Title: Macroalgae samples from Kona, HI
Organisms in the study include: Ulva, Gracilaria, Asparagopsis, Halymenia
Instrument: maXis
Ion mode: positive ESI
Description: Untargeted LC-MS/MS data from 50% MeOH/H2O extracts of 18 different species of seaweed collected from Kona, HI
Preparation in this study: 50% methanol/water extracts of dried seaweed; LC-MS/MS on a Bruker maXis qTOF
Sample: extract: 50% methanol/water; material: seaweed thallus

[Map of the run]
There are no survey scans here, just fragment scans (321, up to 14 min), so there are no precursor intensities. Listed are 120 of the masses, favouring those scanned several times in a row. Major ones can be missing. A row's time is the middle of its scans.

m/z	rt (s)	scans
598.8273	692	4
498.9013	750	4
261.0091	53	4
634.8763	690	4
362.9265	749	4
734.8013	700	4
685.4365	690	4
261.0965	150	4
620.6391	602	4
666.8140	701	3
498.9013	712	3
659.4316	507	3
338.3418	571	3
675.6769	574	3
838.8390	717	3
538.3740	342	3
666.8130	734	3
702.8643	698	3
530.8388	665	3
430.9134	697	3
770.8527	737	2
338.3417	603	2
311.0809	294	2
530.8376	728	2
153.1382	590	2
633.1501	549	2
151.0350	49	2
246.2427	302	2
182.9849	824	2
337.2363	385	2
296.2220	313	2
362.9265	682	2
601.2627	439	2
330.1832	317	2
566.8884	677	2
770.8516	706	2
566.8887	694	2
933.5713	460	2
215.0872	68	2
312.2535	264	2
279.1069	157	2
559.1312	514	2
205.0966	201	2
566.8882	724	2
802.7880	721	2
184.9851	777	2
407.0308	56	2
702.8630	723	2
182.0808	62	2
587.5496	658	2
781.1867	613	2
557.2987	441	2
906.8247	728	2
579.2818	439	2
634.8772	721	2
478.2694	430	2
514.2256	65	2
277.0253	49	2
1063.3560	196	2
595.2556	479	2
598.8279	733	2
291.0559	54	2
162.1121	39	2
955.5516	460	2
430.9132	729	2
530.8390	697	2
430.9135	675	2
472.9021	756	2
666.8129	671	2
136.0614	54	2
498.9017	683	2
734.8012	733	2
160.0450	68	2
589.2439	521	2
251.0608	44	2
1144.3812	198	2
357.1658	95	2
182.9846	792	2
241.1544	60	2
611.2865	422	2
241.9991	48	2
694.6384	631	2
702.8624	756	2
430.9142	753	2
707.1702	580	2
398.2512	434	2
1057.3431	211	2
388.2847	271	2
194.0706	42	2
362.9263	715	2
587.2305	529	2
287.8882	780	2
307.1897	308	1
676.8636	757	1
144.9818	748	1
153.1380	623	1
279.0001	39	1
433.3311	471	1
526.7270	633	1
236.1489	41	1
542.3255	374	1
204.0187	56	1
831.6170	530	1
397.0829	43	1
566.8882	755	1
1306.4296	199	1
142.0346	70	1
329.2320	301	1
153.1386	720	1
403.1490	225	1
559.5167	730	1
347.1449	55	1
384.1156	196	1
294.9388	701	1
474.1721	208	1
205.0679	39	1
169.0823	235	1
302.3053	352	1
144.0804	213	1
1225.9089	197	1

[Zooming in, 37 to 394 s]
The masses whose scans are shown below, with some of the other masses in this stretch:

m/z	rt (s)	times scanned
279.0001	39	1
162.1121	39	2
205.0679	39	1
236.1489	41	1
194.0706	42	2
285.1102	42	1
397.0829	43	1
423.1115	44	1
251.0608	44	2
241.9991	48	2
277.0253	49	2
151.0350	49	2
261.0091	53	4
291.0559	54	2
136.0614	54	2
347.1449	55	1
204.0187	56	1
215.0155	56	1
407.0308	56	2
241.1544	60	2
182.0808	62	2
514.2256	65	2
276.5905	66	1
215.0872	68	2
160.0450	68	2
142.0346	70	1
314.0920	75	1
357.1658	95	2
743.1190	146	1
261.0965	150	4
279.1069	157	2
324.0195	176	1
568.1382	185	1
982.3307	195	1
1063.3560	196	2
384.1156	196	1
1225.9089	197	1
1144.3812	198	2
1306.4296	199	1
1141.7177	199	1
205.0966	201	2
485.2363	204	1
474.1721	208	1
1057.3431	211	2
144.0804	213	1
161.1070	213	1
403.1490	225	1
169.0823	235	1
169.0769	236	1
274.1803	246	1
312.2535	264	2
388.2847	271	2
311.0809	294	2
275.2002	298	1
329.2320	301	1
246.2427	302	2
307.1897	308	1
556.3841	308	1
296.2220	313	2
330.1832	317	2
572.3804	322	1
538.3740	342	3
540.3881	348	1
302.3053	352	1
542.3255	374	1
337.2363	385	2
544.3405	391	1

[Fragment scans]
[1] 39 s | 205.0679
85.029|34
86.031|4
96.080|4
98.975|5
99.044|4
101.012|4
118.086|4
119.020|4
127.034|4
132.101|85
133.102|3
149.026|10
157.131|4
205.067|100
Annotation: The ion is C6H14NaO6+. Another ion of the same compound would help confirm this.

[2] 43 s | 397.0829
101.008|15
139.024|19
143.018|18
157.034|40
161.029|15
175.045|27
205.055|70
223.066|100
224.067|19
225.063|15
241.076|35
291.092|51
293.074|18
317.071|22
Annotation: Ranked ion formulas (unconfirmed): C15H17N4O7S+ 0.12. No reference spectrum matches.

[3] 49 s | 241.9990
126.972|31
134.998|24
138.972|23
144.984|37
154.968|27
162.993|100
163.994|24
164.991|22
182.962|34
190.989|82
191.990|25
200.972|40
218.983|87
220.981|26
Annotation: Reads as inorganic or metal-containing ion.

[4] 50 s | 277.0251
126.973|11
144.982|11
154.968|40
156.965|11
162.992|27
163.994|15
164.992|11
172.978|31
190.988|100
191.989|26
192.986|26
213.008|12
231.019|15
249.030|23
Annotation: Neutral losses: CO to 249.030, CH2O2 to 231.019, CH2O2 + H2O to 213.008, C5H8O4 to 144.982. Formula: undetermined. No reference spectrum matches.

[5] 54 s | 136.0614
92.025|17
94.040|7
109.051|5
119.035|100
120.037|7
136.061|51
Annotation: The ion is C5H6N5+. Likely class: Imidazopyrimidines.
Annotated peaks:
  92.025 = C4H2N3+ loss of CH4N2
  94.040 = C4H4N3+ loss of CH2N2
  109.051 = C4H5N4+ loss of HCN
  119.035 = C5H3N4+ loss of NH3
  136.061 = C5H6N5+ precursor

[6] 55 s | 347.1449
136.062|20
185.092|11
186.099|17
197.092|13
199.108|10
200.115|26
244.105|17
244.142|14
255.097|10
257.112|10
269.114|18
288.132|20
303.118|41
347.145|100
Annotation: C14H22N2O8, [M+H]+: Porphyra-334 or an isomer (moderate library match). C1(NC(C(=O)O)C(C)O)=C(OC)C(=NCC(=O)O)CC(O)(CO)C1. Belongs to Carboxylic acids and derivatives.
Annotated peaks:
  185.092 = C8H13N2O3+
  197.092 = C9H13N2O3+
  199.108 = C9H15N2O3+
  303.118 = C12H19N2O7+ loss of C2H4O
  347.145 = C14H23N2O8+ precursor

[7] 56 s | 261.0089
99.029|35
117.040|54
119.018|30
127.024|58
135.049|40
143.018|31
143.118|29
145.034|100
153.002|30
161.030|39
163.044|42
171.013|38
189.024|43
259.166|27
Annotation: Formula: undetermined. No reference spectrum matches.

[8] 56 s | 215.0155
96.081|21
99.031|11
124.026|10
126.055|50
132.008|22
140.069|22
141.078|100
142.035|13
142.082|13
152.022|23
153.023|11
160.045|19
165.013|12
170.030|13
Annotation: Formula: undetermined. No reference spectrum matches.

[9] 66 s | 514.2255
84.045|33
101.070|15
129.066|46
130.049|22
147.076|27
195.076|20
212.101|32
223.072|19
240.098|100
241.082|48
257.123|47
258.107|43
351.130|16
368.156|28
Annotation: Likely formula C20H31N7O9 ([M+H]+, ion C20H32N7O9+).
Candidates for C20H31N7O9 [M+H]+, with the chance of each:
  NC(=O)CCC(NC(=O)C(CCC(N)=O)NC(=O)C(CCC(N)=O)NC(=O)C1CCC(=O)N1)C(=O)O (in silico) 13%
  other 87%
Annotated peaks:
  84.045 = C4H6NO+
  101.070 = C4H9N2O+
  129.066 = C5H9N2O2+
  130.049 = C5H8NO3+
  147.076 = C5H11N2O3+
  195.076 = C9H11N2O3+
  258.107 = C10H16N3O5+
  351.130 = C15H19N4O6+
  368.156 = C15H22N5O6+

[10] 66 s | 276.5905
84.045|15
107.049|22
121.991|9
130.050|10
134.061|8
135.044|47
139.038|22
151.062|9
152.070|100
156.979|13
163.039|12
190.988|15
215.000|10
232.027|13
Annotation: Formula: undetermined. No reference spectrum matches.

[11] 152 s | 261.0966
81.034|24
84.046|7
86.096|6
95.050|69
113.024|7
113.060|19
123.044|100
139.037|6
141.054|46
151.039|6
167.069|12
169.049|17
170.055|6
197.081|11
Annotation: Likely formula C11H16O7 ([M+H]+, ion C11H17O7+).
Annotated peaks:
  81.034 = C5H5O+
  95.050 = C6H7O+
  113.024 = C5H5O3+
  113.060 = C6H9O2+
  123.044 = C7H7O2+
  141.054 = C7H9O3+
  151.039 = C8H7O3+
  167.069 = C9H11O3+ loss of C2H6O4
  169.049 = C8H9O4+ loss of C3H8O3
  197.081 = C10H13O4+ loss of CH2O2 + H2O

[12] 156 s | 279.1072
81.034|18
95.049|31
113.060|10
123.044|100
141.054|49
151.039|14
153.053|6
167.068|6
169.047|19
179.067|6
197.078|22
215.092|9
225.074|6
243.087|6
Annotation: Likely formula C11H18O8 ([M+H]+, ion C11H19O8+).
Annotated peaks:
  81.034 = C5H5O+
  95.049 = C6H7O+
  113.060 = C6H9O2+
  123.044 = C7H7O2+
  141.054 = C7H9O3+
  151.039 = C8H7O3+
  153.053 = C8H9O3+
  215.092 = C10H15O5+ loss of CH2O2 + H2O
  225.074 = C11H13O5+ loss of 3 H2O
  243.087 = C11H15O6+ loss of 2 H2O

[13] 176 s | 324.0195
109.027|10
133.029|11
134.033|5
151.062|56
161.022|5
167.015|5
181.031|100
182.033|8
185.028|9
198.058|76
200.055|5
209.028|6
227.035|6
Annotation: Likely formula C10H13NO7S2 ([M+H]+, ion C10H14NO7S2+).
Annotated peaks:
  109.027 = C6H5O2+
  133.029 = C8H5O2+
  161.022 = C9H5O3+
  167.015 = C8H7O2S+
  181.031 = C9H9O2S+
  185.028 = C8H9O3S+
  198.058 = C9H12NO2S+
  209.028 = C7H13O3S2+

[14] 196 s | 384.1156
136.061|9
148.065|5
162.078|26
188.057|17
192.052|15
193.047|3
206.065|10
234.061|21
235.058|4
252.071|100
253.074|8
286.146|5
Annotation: S-N6-succinyladenosine, C14H17N5O8, [M+H]+, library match (level 2). SMILES O=C(O)CC(Nc1ncnc2c1ncn2C1OC(CO)C(O)C1O)C(=O)O. Belongs to Purine nucleosides.
Annotated peaks:
  162.078 = C7H8N5+
  188.057 = C8H6N5O+
  192.052 = C7H6N5O2+
  206.065 = C7H12NO6+

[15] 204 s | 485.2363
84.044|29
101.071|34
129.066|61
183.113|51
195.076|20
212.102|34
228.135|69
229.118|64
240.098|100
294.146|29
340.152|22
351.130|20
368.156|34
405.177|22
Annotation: Likely formula C20H32N6O8 ([M+H]+, ion C20H33N6O8+). Likely class: Polypeptides.
Candidates for C20H32N6O8 [M+H]+, with the chance of each:
  CC(C)C(NC(=O)C(CCC(N)=O)NC(=O)C(CCC(N)=O)NC(=O)C1CCC(=O)N1)C(=O)O (in silico) 21%
  other 79%
Annotated peaks:
  84.044 = C4H6NO+
  101.071 = C4H9N2O+
  129.066 = C5H9N2O2+
  183.113 = C9H15N2O2+
  195.076 = C9H11N2O3+
  212.102 = C9H14N3O3+
  228.135 = C10H18N3O3+
  240.098 = C10H14N3O4+
  340.152 = C15H22N3O6+
  351.130 = C15H19N4O6+
  368.156 = C15H22N5O6+
  405.177 = C19H25N4O6+

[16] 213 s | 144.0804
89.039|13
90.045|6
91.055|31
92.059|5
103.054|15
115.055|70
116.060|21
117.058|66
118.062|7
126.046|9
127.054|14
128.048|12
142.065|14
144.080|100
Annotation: The ion is C10H10N+. Likely class: Indoles and derivatives.
Annotated peaks:
  89.039 = C7H5+ loss of C3H5N
  91.055 = C7H7+ loss of C3H3N
  103.054 = C8H7+ loss of C2H3N
  115.055 = C9H7+ loss of CH3N
  127.054 = C10H7+ loss of NH3
  128.048 = C9H6N+ loss of CH4
  144.080 = C10H10N+ precursor

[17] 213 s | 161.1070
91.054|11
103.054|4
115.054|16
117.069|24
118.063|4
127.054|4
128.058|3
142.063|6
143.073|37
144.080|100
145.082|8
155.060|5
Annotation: Likely Tryptamine, NCCc1c[nH]c2ccccc12 (C10H12N2, [M+H]+). Likely class: Indoles and derivatives.
Candidates for C10H12N2 [M+H]+, with the chance of each:
  Tryptamine, NCCc1c[nH]c2ccccc12 83%
  other 17%
Annotated peaks:
  91.054 = C7H7+ loss of C3H6N2
  103.054 = C8H7+ loss of C2H6N2
  115.054 = C9H7+ loss of CH6N2
  117.069 = C9H9+ loss of CH4N2
  144.080 = C10H10N+ loss of NH3

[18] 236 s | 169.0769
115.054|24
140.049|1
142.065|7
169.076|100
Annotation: [M+H]+ of C11H8N2; best candidate, uncertain: Norharman, c1ccc2c(c1)[nH]c1cnccc12. Likely class: Indoles and derivatives.
Candidates for C11H8N2 [M+H]+, with the chance of each:
  Norharman, c1ccc2c(c1)[nH]c1cnccc12 54%
  5-Carboline, c1ccc2c(c1)[nH]c1ccncc12 4%
  other 42%
Annotated peaks:
  115.054 = C9H7+ loss of C2H2N2
  140.049 = C10H6N+ loss of CH3N
  142.065 = C10H8N+ loss of HCN
  169.076 = C11H9N2+ precursor

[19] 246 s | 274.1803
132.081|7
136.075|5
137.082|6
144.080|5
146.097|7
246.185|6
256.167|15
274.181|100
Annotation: Likely formula C17H23NO2 ([M+H]+, ion C17H24NO2+).
Annotated peaks:
  132.081 = C9H10N+
  136.075 = C8H10NO+
  144.080 = C10H10N+
  146.097 = C10H12N+
  246.185 = C16H24NO+ loss of CO
  256.167 = C17H22NO+ loss of H2O
  274.181 = C17H24NO2+ precursor

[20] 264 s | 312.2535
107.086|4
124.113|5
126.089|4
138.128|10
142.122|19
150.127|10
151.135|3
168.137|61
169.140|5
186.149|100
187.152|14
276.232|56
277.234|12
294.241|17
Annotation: Likely formula C18H33NO3 ([M+H]+, ion C18H34NO3+).
Annotated peaks:
  107.086 = C8H11+
  124.113 = C8H14N+
  138.128 = C9H16N+
  142.122 = C8H16NO+
  150.127 = C10H16N+
  168.137 = C10H18NO+
  186.149 = C10H20NO2+
  276.232 = C18H30NO+ loss of 2 H2O
  294.241 = C18H32NO2+ loss of H2O

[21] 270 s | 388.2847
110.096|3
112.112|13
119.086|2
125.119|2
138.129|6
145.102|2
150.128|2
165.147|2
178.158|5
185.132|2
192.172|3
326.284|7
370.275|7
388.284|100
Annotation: The ion is C24H38NO3+.
Annotated peaks:
  110.096 = C7H12N+
  112.112 = C7H14N+
  119.086 = C9H11+
  138.129 = C9H16N+
  145.102 = C11H13+
  150.128 = C10H16N+
  178.158 = C12H20N+
  185.132 = C14H17+
  326.284 = C23H36N+ loss of CH2O3
  370.275 = C24H36NO2+ loss of H2O
  388.284 = C24H38NO3+ precursor

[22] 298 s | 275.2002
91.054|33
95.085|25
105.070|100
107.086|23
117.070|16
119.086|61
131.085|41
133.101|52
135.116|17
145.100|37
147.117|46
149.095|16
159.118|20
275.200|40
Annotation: The ion is C18H27O2+. Likely class: Fatty Acyls.
Annotated peaks:
  91.054 = C7H7+
  95.085 = C7H11+
  105.070 = C8H9+
  107.086 = C8H11+
  117.070 = C9H9+
  119.086 = C9H11+
  131.085 = C10H11+
  133.101 = C10H13+
  135.116 = C10H15+
  145.100 = C11H13+
  147.117 = C11H15+
  149.095 = C10H13O+
  159.118 = C12H15+
  275.200 = C18H27O2+ precursor

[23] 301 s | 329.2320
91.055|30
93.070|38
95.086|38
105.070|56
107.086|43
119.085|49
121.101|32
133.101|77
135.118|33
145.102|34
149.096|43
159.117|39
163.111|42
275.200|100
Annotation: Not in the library, but it fragments like 13,14-dihydro Prostaglandin E1 (CCCCCC(O)CCC1C(O)CC(=O)C1CCCCCCC(=O)O) offset by -28.0313 = -C2H4. Formula C18H32O5, [M+H]+. The link is tentative.
Annotated peaks:
  91.055 = C7H7+
  93.070 = C7H9+
  95.086 = C7H11+
  105.070 = C8H9+
  107.086 = C8H11+
  119.085 = C9H11+
  121.101 = C9H13+
  133.101 = C10H13+
  135.118 = C10H15+
  145.102 = C11H13+
  149.096 = C10H13O+
  159.117 = C12H15+
  163.111 = C11H15O+
  275.200 = C18H27O2+ loss of 3 H2O

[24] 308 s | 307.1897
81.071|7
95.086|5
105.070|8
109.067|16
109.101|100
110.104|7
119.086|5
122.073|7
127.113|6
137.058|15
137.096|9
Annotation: The ion is C18H27O4+.
Annotated peaks:
  81.071 = C6H9+
  95.086 = C7H11+
  105.070 = C8H9+
  109.101 = C8H13+
  119.086 = C9H11+
  127.113 = C8H15O+
  137.058 = C8H9O2+
  137.096 = C9H13O+

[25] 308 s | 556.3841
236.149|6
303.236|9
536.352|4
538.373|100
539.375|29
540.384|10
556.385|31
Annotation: Tentative composition C30H54NO8+.
Annotated peaks:
  236.149 = C10H22NO5+
  538.373 = C30H52NO7+ loss of H2O
  556.385 = C30H54NO8+ precursor

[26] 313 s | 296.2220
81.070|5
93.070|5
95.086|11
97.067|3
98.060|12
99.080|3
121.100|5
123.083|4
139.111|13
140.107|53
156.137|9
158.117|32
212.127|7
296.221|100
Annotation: The ion is C17H30NO3+.
Annotated peaks:
  81.070 = C6H9+
  93.070 = C7H9+
  95.086 = C7H11+
  98.060 = C5H8NO+
  99.080 = C6H11O+
  121.100 = C9H13+
  139.111 = C9H15O+
  140.107 = C8H14NO+
  156.137 = C9H18NO+
  158.117 = C8H16NO2+
  212.127 = C11H18NO3+ loss of C6H12
  296.221 = C17H30NO3+ precursor

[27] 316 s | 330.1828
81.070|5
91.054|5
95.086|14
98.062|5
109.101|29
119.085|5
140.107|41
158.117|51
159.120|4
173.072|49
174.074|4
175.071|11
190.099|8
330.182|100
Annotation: Low-mass fragments fit 109.101 C8H13+, 95.086 C7H11+, 91.054 C7H7+, 81.070 C6H9+. Formula: undetermined. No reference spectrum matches.

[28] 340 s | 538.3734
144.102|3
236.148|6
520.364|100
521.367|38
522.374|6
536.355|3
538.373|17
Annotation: Best formula C30H51NO7 as [M+H]+; not identified further.
Annotated peaks:
  236.148 = C10H22NO5+
  520.364 = C30H50NO6+ loss of H2O
  538.373 = C30H52NO7+ precursor

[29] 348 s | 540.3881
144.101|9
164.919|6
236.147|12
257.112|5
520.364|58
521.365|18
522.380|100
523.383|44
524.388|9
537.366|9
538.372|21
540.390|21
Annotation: Neutral losses: H2O to 522.380. Ranked ion formulas (unconfirmed): C34H54NO2S+ 0.18. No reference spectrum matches.

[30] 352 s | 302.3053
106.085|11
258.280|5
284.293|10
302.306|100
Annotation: The ion is C18H40NO2+.
Annotated peaks:
  258.280 = C16H36NO+ loss of C2H4O
  284.293 = C18H38NO+ loss of H2O
  302.306 = C18H40NO2+ precursor

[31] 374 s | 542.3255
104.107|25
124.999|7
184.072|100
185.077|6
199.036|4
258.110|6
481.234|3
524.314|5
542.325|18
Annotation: [M+H]+ of LPC 20:5, C28H48NO7P (rule-based lipid annotation). Double-bond position and branching are not determined.
Annotated peaks:
  104.107 = C5H14NO+
  124.999 = C2H6O4P+
  184.072 = C5H15NO4P+
  524.314 = C28H47NO6P+ loss of H2O
  542.325 = C28H49NO7P+ precursor

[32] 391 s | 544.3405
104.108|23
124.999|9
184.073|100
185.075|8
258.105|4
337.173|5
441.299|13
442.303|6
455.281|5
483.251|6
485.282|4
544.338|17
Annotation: Lipid: LPC 20:4 (C28H50NO7P, [M+H]+).
Annotated peaks:
  104.108 = C5H14NO+
  124.999 = C2H6O4P+
  184.073 = C5H15NO4P+
  544.338 = C28H51NO7P+ precursor

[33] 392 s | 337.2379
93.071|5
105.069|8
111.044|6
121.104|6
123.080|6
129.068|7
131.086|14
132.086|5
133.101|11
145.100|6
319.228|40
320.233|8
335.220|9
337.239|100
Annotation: The ion is C20H33O4+. Likely class: Fatty Acyls.
Annotated peaks:
  105.069 = C8H9+
  111.044 = C6H7O2+
  123.080 = C8H11O+
  131.086 = C10H11+
  133.101 = C10H13+
  145.100 = C11H13+
  319.228 = C20H31O3+ loss of H2O
  337.239 = C20H33O4+ precursor

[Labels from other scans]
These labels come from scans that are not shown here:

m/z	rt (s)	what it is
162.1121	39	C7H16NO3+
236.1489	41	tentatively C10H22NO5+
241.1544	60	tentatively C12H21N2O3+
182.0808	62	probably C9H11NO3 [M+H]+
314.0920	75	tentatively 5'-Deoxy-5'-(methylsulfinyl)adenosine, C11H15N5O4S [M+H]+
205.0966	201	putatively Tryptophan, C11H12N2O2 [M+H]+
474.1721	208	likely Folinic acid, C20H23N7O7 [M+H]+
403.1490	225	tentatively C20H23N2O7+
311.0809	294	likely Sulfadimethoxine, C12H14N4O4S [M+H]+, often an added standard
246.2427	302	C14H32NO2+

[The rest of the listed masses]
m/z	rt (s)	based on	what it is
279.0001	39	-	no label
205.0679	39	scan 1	probably C6H14NaO6+
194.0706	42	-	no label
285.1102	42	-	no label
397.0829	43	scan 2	no label
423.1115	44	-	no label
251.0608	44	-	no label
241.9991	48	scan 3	probably an inorganic or metal-containing ion
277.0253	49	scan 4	no label
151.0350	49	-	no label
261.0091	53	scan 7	no label
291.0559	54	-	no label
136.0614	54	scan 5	C5H6N5+
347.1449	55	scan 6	tentatively Porphyra-334 or an isomer, C14H22N2O8 [M+H]+
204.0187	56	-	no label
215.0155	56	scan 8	no label
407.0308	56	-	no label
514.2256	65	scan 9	probably C20H31N7O9 [M+H]+
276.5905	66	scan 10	no label
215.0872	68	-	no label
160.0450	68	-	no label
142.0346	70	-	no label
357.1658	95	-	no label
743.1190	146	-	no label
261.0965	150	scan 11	probably C11H16O7 [M+H]+
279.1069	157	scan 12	probably C11H18O8 [M+H]+
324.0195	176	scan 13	probably C10H13NO7S2 [M+H]+
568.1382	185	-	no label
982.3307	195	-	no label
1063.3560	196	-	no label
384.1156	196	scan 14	putatively S-N6-succinyladenosine, C14H17N5O8 [M+H]+
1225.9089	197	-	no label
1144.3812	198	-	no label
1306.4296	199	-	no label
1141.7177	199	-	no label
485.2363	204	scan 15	probably C20H32N6O8 [M+H]+
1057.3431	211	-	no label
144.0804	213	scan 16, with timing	probably [M+H-NH3]+ of the molecule that gives 161.1070 (likely Tryptamine)
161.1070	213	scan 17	likely Tryptamine, C10H12N2 [M+H]+
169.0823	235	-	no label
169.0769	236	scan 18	tentatively Norharman, C11H8N2 [M+H]+
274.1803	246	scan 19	probably C17H23NO2 [M+H]+
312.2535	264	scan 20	probably C18H33NO3 [M+H]+
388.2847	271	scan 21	C24H38NO3+
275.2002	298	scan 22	C18H27O2+
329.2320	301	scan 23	probably C18H32O5 [M+H]+
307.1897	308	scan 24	C18H27O4+
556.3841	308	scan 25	tentatively C30H54NO8+
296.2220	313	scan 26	C17H30NO3+
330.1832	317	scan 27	no label
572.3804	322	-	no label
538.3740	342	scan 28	probably C30H51NO7 [M+H]+
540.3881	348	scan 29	no label
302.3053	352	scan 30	C18H40NO2+
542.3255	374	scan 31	LPC 20:5, C28H48NO7P [M+H]+
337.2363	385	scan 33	C20H33O4+
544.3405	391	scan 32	LPC 20:4, C28H50NO7P [M+H]+

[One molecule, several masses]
- At 213 s, 2 masses probably come from one molecule, likely Tryptamine (C10H12N2): 161.1070 [M+H]+ and 144.0804 [M+H-NH3]+.